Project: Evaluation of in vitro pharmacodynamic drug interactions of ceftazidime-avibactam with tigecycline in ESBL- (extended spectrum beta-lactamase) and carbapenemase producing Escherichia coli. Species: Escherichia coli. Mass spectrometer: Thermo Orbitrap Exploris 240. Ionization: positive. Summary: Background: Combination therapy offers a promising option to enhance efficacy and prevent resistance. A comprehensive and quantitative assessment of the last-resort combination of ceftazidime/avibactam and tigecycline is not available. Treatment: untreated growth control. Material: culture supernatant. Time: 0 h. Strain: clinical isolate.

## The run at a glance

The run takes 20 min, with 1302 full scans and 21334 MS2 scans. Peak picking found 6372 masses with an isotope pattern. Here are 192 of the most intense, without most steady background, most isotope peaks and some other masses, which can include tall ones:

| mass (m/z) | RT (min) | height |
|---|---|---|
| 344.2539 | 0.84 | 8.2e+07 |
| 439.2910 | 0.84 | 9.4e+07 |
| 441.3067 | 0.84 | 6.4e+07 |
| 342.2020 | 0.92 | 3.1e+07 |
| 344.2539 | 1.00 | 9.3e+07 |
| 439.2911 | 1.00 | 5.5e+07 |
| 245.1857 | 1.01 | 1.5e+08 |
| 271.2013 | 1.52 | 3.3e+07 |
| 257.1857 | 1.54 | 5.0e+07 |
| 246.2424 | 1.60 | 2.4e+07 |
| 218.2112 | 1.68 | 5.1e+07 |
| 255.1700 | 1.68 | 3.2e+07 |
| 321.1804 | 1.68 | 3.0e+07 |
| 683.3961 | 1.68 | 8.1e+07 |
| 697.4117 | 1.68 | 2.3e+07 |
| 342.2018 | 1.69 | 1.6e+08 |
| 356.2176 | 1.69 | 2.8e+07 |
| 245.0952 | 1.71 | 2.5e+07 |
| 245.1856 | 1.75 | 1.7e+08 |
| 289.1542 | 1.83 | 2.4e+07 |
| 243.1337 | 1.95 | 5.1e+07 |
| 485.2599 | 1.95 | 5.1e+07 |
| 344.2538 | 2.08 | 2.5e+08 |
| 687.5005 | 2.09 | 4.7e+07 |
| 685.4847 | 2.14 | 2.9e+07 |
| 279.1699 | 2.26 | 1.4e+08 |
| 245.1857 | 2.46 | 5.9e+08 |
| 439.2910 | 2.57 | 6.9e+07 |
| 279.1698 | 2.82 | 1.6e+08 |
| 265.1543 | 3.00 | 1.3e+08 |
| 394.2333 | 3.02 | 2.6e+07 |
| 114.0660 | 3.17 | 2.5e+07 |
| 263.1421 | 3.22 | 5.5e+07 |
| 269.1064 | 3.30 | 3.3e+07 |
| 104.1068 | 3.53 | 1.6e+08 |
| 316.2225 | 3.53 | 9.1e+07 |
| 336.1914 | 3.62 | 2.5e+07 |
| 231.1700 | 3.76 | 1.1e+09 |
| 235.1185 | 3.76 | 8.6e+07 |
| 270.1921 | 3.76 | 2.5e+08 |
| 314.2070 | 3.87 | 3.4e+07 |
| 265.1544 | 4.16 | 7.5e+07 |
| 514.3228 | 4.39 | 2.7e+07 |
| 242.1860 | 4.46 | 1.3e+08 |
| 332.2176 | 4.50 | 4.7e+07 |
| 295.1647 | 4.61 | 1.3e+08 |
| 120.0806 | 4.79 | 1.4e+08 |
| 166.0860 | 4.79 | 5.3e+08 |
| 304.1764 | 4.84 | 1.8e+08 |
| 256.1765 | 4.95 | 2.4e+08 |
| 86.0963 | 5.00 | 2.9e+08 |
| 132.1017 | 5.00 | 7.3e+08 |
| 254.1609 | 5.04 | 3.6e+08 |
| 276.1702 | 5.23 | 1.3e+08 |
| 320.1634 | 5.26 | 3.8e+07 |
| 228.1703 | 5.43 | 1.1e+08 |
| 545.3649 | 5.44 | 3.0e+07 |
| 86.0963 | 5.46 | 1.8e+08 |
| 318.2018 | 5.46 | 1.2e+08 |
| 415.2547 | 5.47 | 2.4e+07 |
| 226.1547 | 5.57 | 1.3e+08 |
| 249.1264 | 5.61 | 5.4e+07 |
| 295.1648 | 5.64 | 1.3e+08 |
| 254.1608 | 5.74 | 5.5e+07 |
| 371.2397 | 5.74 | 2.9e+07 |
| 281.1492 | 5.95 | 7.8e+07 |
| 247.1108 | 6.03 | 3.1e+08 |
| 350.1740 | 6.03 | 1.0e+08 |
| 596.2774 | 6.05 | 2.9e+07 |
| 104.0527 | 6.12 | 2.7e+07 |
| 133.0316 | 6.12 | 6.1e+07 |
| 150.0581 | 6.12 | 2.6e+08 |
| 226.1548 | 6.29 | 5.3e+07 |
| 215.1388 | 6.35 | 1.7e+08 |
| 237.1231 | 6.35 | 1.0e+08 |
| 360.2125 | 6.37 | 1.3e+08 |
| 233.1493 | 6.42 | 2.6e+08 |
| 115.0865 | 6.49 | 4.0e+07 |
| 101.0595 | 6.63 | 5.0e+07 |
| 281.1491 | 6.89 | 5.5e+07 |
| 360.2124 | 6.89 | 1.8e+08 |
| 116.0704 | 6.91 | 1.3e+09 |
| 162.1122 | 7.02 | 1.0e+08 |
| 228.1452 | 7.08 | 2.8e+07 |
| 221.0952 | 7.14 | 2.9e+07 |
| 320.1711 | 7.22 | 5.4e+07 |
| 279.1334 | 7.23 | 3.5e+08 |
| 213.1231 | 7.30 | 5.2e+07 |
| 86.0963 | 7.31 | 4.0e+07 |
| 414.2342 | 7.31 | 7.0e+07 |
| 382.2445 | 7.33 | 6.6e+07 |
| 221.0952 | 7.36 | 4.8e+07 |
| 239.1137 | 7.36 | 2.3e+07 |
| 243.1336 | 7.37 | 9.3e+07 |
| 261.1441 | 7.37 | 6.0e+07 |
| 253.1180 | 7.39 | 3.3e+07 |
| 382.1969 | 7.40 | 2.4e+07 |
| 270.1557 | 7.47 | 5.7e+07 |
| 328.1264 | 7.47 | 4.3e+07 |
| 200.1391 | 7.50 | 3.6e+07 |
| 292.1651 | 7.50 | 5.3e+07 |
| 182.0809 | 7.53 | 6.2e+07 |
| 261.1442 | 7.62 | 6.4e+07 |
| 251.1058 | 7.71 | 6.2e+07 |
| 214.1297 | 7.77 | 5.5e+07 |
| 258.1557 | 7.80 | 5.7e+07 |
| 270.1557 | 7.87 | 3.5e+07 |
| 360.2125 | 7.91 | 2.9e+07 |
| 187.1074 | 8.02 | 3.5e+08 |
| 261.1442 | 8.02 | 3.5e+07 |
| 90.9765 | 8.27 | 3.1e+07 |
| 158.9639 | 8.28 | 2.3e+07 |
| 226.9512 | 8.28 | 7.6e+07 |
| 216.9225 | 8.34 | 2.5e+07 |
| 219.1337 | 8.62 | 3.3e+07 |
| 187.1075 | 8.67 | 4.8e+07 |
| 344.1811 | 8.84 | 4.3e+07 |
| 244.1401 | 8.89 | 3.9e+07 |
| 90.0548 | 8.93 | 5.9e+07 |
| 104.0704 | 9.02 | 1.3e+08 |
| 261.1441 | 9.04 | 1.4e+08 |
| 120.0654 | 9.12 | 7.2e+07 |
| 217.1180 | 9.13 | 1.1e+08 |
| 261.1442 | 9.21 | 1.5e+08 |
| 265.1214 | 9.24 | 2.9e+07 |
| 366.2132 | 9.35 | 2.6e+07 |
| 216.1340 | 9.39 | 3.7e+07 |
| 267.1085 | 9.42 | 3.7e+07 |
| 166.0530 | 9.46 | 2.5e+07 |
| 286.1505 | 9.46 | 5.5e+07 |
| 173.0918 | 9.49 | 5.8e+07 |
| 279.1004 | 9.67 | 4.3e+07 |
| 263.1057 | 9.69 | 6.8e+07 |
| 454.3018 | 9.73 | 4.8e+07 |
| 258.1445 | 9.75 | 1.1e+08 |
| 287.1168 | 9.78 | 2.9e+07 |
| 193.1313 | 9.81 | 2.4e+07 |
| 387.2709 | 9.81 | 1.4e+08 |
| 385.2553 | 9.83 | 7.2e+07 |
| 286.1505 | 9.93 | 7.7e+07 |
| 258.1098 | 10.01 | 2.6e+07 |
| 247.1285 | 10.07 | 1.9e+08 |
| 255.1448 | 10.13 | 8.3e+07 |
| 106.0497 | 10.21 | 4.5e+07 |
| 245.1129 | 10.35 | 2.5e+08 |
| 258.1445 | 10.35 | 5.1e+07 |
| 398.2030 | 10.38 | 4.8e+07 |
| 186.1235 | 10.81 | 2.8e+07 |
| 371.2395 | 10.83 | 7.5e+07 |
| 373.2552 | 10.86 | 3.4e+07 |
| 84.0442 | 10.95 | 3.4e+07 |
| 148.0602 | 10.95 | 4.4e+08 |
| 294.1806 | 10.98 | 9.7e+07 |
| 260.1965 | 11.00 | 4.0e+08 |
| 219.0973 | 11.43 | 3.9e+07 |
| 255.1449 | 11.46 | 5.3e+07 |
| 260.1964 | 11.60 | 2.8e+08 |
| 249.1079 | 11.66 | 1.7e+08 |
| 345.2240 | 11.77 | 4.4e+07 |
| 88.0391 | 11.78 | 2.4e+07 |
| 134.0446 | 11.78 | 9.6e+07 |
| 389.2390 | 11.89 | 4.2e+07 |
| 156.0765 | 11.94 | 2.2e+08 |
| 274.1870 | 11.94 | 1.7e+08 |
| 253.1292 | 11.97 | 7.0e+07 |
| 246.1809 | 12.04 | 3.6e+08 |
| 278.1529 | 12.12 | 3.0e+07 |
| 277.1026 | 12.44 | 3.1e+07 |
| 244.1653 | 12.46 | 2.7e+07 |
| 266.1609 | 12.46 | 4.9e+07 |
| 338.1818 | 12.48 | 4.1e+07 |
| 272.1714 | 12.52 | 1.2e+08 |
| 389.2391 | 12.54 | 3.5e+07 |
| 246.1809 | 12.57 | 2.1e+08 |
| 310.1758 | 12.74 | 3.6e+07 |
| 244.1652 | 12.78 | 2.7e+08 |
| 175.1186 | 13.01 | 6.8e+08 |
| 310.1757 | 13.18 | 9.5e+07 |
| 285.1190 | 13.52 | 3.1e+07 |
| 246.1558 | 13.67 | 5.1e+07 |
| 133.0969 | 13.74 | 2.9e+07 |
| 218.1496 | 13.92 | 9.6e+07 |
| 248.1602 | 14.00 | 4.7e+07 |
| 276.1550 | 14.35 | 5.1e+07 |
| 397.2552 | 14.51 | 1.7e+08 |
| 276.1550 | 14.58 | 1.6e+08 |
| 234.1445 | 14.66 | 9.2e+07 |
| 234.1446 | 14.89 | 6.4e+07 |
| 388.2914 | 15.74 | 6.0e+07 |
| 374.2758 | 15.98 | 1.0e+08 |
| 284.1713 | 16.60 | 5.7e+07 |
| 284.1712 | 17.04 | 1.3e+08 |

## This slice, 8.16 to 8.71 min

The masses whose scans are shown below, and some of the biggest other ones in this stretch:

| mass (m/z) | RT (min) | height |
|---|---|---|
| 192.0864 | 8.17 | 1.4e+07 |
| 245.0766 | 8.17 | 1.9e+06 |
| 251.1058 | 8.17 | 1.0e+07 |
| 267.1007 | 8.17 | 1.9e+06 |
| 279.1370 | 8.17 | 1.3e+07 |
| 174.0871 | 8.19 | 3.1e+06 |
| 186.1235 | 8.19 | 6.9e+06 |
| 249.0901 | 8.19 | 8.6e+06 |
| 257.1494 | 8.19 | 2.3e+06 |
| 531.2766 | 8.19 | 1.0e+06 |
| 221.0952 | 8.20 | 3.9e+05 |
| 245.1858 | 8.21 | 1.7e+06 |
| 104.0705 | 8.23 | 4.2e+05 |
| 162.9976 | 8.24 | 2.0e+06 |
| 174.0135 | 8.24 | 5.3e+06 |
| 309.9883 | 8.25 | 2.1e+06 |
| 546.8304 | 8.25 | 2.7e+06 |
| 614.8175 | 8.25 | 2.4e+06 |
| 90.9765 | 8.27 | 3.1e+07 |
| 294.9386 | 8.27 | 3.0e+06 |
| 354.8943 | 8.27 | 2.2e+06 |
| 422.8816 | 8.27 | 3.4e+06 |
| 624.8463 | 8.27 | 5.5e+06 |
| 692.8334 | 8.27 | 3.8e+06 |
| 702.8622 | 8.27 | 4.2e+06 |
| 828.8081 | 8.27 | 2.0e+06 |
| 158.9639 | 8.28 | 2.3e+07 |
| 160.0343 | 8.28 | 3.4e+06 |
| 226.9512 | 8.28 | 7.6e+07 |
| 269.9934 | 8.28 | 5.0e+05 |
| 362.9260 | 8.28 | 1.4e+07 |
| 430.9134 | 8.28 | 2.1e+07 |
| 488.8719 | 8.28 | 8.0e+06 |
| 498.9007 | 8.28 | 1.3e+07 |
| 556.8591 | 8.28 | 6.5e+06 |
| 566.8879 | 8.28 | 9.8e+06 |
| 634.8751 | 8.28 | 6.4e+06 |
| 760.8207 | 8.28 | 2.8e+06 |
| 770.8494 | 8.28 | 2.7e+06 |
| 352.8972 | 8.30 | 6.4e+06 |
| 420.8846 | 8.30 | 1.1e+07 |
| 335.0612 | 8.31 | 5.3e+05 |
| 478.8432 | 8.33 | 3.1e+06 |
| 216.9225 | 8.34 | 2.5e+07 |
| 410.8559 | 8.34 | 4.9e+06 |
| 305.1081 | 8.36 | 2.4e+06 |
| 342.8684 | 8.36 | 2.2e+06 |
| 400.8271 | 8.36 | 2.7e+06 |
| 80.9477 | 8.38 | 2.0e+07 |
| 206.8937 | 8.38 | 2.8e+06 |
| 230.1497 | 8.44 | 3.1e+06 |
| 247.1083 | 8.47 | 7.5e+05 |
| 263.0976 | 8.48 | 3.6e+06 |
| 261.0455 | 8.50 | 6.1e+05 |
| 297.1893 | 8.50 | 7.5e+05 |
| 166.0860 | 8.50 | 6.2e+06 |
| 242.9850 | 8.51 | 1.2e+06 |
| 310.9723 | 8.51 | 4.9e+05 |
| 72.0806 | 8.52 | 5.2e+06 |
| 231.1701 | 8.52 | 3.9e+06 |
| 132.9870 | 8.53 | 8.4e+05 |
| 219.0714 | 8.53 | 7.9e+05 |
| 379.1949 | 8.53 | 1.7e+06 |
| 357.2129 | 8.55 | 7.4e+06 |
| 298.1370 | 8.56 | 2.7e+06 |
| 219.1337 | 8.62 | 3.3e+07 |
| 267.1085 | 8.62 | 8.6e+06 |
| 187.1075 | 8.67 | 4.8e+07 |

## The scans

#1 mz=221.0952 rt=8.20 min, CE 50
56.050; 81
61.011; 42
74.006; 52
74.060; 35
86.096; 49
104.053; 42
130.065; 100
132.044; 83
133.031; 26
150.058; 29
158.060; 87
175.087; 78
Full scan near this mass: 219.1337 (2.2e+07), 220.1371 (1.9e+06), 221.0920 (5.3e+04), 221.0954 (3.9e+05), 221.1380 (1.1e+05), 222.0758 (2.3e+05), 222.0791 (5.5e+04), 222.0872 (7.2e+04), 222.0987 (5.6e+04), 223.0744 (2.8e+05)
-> Best ion formula, uncertain: C8H17N2O3S+.
Peak assignments: m/z 150.058 C5H12NO2S+ (C3H5NO lost); m/z 133.031 C5H9O2S+ (C3H8N2O lost); m/z 104.053 C4H10NS+; m/z 86.096 C5H12N+; m/z 74.060 C3H8NO+; m/z 74.006 C2H4NS+; m/z 61.011 C2H5S+; m/z 56.050 C3H6N+

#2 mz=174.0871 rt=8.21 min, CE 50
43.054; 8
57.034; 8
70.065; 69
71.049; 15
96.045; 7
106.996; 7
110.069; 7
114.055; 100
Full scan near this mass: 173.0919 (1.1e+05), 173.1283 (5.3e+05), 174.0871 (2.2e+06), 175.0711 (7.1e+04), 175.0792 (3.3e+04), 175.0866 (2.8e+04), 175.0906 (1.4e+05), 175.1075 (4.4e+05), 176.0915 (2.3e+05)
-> Tentatively 2-oxoarginine, N=C(N)NCCCC(=O)C(=O)O (C6H11N3O3, [M+H]+). Likely class: Carboxylic acids and derivatives.
Candidates for C6H11N3O3 [M+H]+, with the chance of each: 68% 2-oxoarginine, N=C(N)NCCCC(=O)C(=O)O; 32% not listed
Peak assignments: m/z 114.055 C5H8NO2+ (CH4N2O lost); m/z 96.045 C5H6NO+ (CH6N2O2 lost); m/z 71.049 C4H7O+; m/z 70.065 C4H8N+; m/z 57.034 C3H5O+; m/z 43.054 C3H7+

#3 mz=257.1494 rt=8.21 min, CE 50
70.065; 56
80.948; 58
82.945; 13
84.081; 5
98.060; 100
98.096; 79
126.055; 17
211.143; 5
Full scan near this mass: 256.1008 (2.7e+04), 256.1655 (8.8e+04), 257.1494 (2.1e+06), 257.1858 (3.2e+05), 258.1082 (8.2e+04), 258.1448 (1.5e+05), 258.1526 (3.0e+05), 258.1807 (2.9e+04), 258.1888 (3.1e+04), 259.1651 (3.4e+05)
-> Likely formula C12H20N2O4 ([M+H]+, ion C12H21N2O4+). Likely class: Carboxylic acids and derivatives.
Candidates for C12H20N2O4 [M+H]+, with the chance of each: 10% CCC(C)C(NC(=O)CN1CCCC1=O)C(=O)O; 6% CC(C)CC(NC(=O)C1CCCN1C=O)C(=O)O (in silico); 5% CCC(C)C(NC(=O)C1CCCN1C=O)C(=O)O (in silico); 3% CC(C)CC(NC(=O)CN1CCCC1=O)C(=O)O; 76% not listed
Peak assignments: m/z 211.143 C11H19N2O2+ (CH2O2 lost); m/z 126.055 C6H8NO2+; m/z 98.096 C6H12N+; m/z 98.060 C5H8NO+; m/z 84.081 C5H10N+; m/z 70.065 C4H8N+

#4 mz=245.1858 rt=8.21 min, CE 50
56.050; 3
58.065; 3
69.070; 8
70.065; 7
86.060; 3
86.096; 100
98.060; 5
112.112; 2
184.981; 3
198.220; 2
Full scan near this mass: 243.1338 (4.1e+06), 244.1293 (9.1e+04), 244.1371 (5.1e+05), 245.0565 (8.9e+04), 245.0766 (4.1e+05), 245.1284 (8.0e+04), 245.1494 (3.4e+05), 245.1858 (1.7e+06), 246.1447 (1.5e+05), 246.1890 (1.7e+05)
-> [M+H]+ of C12H24N2O3; a weak lead is H-Leu-Ile-OH, CCC(C)C(NC(=O)C(N)CC(C)C)C(=O)O or something close to it. Likely class: Carboxylic acids and derivatives.
Peak assignments: m/z 98.060 C5H8NO+; m/z 86.096 C5H12N+; m/z 70.065 C4H8N+; m/z 69.070 C5H9+

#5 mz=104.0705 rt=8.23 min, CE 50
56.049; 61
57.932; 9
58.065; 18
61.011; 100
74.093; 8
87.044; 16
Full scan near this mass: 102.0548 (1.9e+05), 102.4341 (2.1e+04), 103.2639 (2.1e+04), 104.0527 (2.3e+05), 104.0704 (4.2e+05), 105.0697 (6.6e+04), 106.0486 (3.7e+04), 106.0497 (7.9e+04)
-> Likely formula C4H9NO2 ([M+H]+, ion C4H10NO2+). Much of the strong signal is not assigned to this ion.

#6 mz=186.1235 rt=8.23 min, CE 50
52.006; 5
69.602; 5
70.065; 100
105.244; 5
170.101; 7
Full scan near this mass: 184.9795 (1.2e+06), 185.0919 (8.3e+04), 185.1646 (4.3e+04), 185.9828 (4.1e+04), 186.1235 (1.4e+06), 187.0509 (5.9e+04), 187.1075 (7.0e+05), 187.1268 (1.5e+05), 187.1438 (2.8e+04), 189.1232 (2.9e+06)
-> Likely formula C8H15N3O2 ([M+H]+, ion C8H16N3O2+).
Peak assignments: m/z 70.065 C4H8N+

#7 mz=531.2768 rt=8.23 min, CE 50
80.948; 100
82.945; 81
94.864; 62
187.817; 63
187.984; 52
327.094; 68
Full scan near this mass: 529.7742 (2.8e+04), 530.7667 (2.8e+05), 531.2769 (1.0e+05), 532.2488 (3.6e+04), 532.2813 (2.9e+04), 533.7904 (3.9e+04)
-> Best ion formula, uncertain: C22H39N6O9+. A better scan would help confirm this. Much of the strong signal is not assigned to this ion.

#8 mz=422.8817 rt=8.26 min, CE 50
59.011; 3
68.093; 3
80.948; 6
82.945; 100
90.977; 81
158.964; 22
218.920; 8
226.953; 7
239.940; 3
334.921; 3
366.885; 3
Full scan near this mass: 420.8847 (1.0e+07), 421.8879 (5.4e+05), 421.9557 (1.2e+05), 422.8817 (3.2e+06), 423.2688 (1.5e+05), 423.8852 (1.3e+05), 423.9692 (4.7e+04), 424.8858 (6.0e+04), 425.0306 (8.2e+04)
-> Likely inorganic or metal-containing ion.

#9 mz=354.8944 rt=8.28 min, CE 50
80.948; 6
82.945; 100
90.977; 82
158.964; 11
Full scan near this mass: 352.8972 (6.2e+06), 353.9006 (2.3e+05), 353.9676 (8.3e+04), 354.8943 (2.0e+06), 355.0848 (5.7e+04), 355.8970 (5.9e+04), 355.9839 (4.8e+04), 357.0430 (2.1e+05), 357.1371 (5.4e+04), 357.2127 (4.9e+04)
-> Likely inorganic or metal-containing ion.

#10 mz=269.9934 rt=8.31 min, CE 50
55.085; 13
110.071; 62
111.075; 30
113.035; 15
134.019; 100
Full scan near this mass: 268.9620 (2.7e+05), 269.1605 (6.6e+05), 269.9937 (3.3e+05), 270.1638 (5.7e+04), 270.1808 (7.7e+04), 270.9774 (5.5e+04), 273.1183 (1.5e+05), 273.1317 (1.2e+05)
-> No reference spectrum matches. Formula: undetermined.

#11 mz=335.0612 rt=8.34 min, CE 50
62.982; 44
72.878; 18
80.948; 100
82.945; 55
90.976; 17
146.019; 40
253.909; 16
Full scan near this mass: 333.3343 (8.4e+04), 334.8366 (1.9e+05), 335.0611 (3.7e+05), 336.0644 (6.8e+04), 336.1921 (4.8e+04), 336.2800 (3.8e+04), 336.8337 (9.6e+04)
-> Likely inorganic or metal-containing ion.

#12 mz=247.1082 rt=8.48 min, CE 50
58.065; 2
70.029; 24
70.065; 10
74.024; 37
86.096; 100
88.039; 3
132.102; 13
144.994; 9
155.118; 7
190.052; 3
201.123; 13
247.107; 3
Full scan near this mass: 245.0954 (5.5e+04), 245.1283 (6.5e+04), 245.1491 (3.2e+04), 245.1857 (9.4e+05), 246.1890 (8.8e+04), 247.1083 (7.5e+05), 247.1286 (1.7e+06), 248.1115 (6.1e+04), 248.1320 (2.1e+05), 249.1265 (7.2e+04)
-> Ion formula C8H20N2NaO3S+; adduct and structure open. Likely class: Organic sulfonic acids and derivatives. This ion alone may not settle the call.
Peak assignments: m/z 247.107 C8H20N2NaO3S+ (precursor); m/z 155.118 C8H15N2O+; m/z 144.994 C3H6NaO3S+; m/z 132.102 C6H14NO2+; m/z 86.096 C5H12N+; m/z 74.024 C2H4NO2+; m/z 70.065 C4H8N+; m/z 70.029 C3H4NO+

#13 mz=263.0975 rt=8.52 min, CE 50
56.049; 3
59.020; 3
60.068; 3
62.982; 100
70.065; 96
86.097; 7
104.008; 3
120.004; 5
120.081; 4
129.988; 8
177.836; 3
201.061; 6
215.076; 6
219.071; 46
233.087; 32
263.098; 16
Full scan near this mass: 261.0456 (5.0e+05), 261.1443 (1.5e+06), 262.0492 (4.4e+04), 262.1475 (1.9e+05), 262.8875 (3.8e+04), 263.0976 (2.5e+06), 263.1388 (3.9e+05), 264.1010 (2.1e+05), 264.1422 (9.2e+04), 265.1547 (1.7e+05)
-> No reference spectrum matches. Formula: undetermined. Mass differences fit CH2O to 233.087. By mass alone: 70.065 C4H8N+. Commonly read as 70.065 (proline immonium), though other structures fit.

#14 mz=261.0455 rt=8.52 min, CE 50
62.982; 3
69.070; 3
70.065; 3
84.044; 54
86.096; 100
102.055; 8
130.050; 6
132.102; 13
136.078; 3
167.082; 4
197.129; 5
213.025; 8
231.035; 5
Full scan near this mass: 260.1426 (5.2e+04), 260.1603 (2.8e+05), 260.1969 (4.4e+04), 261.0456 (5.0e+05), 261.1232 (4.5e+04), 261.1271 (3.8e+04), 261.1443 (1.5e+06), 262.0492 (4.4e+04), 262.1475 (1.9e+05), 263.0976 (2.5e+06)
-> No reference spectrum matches. Formula candidates: C9H14N2O3PS+ 0.77; C10H14ClN2O2S+ 0.09. If right, neutral C9H13N2O3PS, [M+H]+. The spectrum may be mixed.

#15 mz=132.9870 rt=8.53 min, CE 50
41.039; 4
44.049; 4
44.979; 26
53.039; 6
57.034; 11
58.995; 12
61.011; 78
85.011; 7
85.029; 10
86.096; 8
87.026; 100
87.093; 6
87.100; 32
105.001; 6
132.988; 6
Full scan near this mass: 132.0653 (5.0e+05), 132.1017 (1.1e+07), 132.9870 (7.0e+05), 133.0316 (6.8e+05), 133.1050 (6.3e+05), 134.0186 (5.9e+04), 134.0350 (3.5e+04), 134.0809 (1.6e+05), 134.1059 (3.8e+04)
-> Likely aluminium adduct ion: AlC3H5NOCl+. The spectrum may be mixed.

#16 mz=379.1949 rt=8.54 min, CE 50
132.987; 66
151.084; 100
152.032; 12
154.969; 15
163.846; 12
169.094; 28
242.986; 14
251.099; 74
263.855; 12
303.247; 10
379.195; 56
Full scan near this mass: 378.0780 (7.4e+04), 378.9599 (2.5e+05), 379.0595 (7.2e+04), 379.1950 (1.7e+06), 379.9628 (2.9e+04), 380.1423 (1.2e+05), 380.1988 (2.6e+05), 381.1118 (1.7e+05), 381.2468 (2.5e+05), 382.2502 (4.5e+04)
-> Best ion formula, uncertain: C16H28N4NaO5+.
Candidates for C16H28N4O5 [M+Na]+, with the chance of each: 21% PyroGlu-Val-Lys, CC(C)C(NC(=O)C1CCC(=O)N1)C(=O)NC(CCCCN)C(=O)O; 79% not listed
Peak assignments: m/z 379.195 C16H28N4NaO5+ (precursor); m/z 251.099 C10H16N2NaO4+; m/z 169.094 C6H14N2NaO2+; m/z 154.969 C2N2NaO5+; m/z 152.032 C5H7NNaO3+; m/z 151.084 C6H12N2NaO+; m/z 132.987 C2HN2O5+

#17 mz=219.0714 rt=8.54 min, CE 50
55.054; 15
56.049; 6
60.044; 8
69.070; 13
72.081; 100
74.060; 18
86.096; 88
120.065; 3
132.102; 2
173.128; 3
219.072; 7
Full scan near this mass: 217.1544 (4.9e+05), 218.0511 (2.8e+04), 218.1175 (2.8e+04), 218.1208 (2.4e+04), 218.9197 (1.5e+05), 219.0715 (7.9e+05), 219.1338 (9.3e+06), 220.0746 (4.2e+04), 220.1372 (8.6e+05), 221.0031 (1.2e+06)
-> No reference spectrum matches. Formula: undetermined. By mass alone: 60.044 C2H6NO+. The spectrum may be mixed.

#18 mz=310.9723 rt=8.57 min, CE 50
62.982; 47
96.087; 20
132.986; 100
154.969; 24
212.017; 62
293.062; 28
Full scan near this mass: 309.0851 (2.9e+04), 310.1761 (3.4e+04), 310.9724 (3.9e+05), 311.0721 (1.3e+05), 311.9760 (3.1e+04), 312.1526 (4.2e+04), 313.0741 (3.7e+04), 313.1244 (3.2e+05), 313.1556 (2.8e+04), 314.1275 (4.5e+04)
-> Likely inorganic or metal-containing ion.

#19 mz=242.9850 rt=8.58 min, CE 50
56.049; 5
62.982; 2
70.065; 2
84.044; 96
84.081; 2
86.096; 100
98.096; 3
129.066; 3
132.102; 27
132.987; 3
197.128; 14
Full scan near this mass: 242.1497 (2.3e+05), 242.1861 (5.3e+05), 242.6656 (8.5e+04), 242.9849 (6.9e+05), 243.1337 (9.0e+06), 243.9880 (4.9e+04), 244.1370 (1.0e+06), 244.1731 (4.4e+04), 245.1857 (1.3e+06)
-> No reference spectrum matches. Formula: undetermined. The spectrum may be mixed.

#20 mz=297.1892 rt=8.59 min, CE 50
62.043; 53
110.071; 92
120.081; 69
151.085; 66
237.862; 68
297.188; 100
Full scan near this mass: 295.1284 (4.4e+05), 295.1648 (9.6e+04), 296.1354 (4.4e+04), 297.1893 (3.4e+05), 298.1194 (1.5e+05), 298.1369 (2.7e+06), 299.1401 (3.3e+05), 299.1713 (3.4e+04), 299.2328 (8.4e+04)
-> Best ion formula, uncertain: C12H26N4NaO3+. A better scan would help confirm this.
Peak assignments: m/z 297.188 C12H26N4NaO3+ (precursor); m/z 151.085 C6H12N2NaO+; m/z 120.081 C8H10N+; m/z 110.071 C5H8N3+

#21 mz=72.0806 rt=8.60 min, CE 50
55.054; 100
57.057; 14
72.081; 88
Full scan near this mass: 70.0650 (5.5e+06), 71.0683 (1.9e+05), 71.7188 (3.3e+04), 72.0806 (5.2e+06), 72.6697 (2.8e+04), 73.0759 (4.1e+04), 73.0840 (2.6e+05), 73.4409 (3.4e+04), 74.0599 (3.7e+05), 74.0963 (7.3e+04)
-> Ion formula C4H10N+; adduct and structure open. Possibly formed in the source.
Peak assignments: m/z 72.081 C4H10N+ (precursor); m/z 55.054 C4H7+ (NH3 lost)

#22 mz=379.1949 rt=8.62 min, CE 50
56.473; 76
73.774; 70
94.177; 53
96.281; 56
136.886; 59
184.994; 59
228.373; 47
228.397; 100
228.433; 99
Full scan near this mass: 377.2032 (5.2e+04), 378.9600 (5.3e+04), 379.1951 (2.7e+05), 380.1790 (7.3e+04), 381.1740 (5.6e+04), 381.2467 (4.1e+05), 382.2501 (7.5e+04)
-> Best ion formula, uncertain: C16H28N4NaO5+. A better scan would help confirm this. Much of the strong signal is not assigned to this ion.

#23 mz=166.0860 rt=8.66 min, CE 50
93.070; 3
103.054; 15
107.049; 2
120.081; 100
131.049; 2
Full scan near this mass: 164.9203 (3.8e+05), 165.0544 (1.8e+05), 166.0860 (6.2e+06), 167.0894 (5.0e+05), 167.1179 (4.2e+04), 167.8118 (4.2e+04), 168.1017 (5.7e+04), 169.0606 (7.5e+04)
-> Putatively Phenylalanine (C9H11NO2, [M+H]+): c1ccc(CC(N)C(=O)O)cc1. Compound class: Carboxylic acids and derivatives.
Peak assignments: m/z 131.049 C9H7O+ (H2O + NH3 lost); m/z 120.081 C8H10N+ (CH2O2 lost); m/z 107.049 C7H7O+ (C2H5NO lost); m/z 103.054 C8H7+ (CH5NO2 lost); m/z 93.070 C7H9+ (C2H3NO2 lost)

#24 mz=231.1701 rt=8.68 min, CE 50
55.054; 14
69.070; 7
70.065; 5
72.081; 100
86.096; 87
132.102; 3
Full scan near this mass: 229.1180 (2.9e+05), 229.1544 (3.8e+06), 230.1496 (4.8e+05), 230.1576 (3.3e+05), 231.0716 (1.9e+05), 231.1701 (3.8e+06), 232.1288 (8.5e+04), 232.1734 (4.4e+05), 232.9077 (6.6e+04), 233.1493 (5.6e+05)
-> Neutral formula C11H22N2O3 ([M+H]+); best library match ValylIsoleucine, SMILES CCC(C)C(NC(=O)C(N)C(C)C)C(=O)O. Stereochemistry is not determined. Belongs to Organic acids and derivatives > Carboxylic acids and derivatives.
Peak assignments: m/z 132.102 C6H14NO2+ (C5H9NO lost); m/z 86.096 C5H12N+; m/z 72.081 C4H10N+; m/z 70.065 C4H8N+; m/z 55.054 C4H7+

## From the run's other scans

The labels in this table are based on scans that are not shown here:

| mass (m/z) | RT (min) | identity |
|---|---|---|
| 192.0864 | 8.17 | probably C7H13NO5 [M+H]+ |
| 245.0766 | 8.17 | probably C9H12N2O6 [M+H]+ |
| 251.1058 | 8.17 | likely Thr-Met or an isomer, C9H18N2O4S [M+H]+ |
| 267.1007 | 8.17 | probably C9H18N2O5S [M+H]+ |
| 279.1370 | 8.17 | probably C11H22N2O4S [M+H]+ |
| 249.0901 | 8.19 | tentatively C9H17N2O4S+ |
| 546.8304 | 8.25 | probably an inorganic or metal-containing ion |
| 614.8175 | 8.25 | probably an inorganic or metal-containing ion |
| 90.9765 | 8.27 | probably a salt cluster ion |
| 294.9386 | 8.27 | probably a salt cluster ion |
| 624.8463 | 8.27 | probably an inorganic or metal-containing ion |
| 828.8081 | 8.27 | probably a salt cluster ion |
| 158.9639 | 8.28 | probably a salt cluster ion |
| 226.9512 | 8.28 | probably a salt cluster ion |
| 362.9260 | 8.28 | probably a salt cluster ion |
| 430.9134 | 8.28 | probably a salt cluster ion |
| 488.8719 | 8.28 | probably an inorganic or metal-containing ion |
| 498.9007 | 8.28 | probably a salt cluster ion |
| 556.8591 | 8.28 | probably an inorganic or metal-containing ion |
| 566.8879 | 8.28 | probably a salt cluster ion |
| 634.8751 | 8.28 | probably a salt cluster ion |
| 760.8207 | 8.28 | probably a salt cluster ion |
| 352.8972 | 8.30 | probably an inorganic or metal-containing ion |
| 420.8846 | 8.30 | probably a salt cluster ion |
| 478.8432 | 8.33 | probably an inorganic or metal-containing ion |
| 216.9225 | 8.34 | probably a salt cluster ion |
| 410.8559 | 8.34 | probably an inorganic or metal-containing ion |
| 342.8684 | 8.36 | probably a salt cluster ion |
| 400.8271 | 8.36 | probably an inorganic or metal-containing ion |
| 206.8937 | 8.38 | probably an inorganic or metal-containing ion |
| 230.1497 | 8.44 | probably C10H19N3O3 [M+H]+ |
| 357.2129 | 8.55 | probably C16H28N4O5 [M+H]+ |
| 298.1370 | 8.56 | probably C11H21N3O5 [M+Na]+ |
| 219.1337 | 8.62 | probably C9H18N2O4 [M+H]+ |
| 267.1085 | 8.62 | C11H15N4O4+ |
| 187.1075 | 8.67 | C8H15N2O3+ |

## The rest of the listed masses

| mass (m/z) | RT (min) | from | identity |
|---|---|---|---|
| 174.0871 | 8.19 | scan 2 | tentatively 2-oxoarginine, C6H11N3O3 [M+H]+ |
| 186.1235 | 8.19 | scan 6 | probably C8H15N3O2 [M+H]+ |
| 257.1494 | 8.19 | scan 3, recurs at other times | probably C12H20N2O4 [M+H]+ (perhaps background, or a peak's tail) |
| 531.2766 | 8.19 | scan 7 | tentatively C22H39N6O9+ (the spectrum may be mixed) |
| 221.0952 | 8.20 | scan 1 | tentatively C8H17N2O3S+ |
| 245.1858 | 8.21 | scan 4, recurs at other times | tentatively H-Leu-Ile-OH or an isomer, C12H24N2O3 [M+H]+ (perhaps background, or a peak's tail) |
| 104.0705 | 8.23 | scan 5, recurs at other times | probably C4H9NO2 [M+H]+ (the spectrum may be mixed) (perhaps background, or a peak's tail) |
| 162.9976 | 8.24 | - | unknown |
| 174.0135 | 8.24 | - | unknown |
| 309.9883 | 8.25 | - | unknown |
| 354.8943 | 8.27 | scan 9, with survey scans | probably an isotope peak of 352.8972 |
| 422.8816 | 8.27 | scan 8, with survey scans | probably an isotope peak of 420.8846 |
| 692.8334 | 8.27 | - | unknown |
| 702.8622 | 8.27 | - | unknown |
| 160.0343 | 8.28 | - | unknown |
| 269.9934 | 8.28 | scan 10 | unknown |
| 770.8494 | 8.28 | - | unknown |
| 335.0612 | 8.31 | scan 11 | probably an inorganic or metal-containing ion |
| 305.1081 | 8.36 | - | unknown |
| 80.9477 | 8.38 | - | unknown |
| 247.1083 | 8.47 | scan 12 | probably C8H20N2NaO3S+ |
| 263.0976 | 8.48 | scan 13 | unknown |
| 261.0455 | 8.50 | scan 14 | unknown |
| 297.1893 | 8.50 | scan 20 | tentatively C12H26N4NaO3+ |
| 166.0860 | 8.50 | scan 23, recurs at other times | putatively Phenylalanine, C9H11NO2 [M+H]+ (perhaps background, or a peak's tail) |
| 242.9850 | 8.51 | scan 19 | unknown |
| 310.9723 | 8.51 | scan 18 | probably an inorganic or metal-containing ion |
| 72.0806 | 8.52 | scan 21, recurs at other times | C4H10N+ (perhaps background, or a peak's tail) |
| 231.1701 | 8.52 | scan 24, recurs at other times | putatively ValylIsoleucine or an isomer, C11H22N2O3 [M+H]+ (perhaps background, or a peak's tail) |
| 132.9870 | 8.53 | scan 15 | probably an aluminium adduct ion |
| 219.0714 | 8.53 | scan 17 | unknown |
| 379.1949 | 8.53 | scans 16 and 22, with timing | probably [M+Na]+ of the molecule that gives 357.2129 (C16H28N4O5) |

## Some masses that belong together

- At 8.55 min, 2 masses probably come from one molecule, C16H28N4O5: 357.2129 [M+H]+ and 379.1949 [M+Na]+.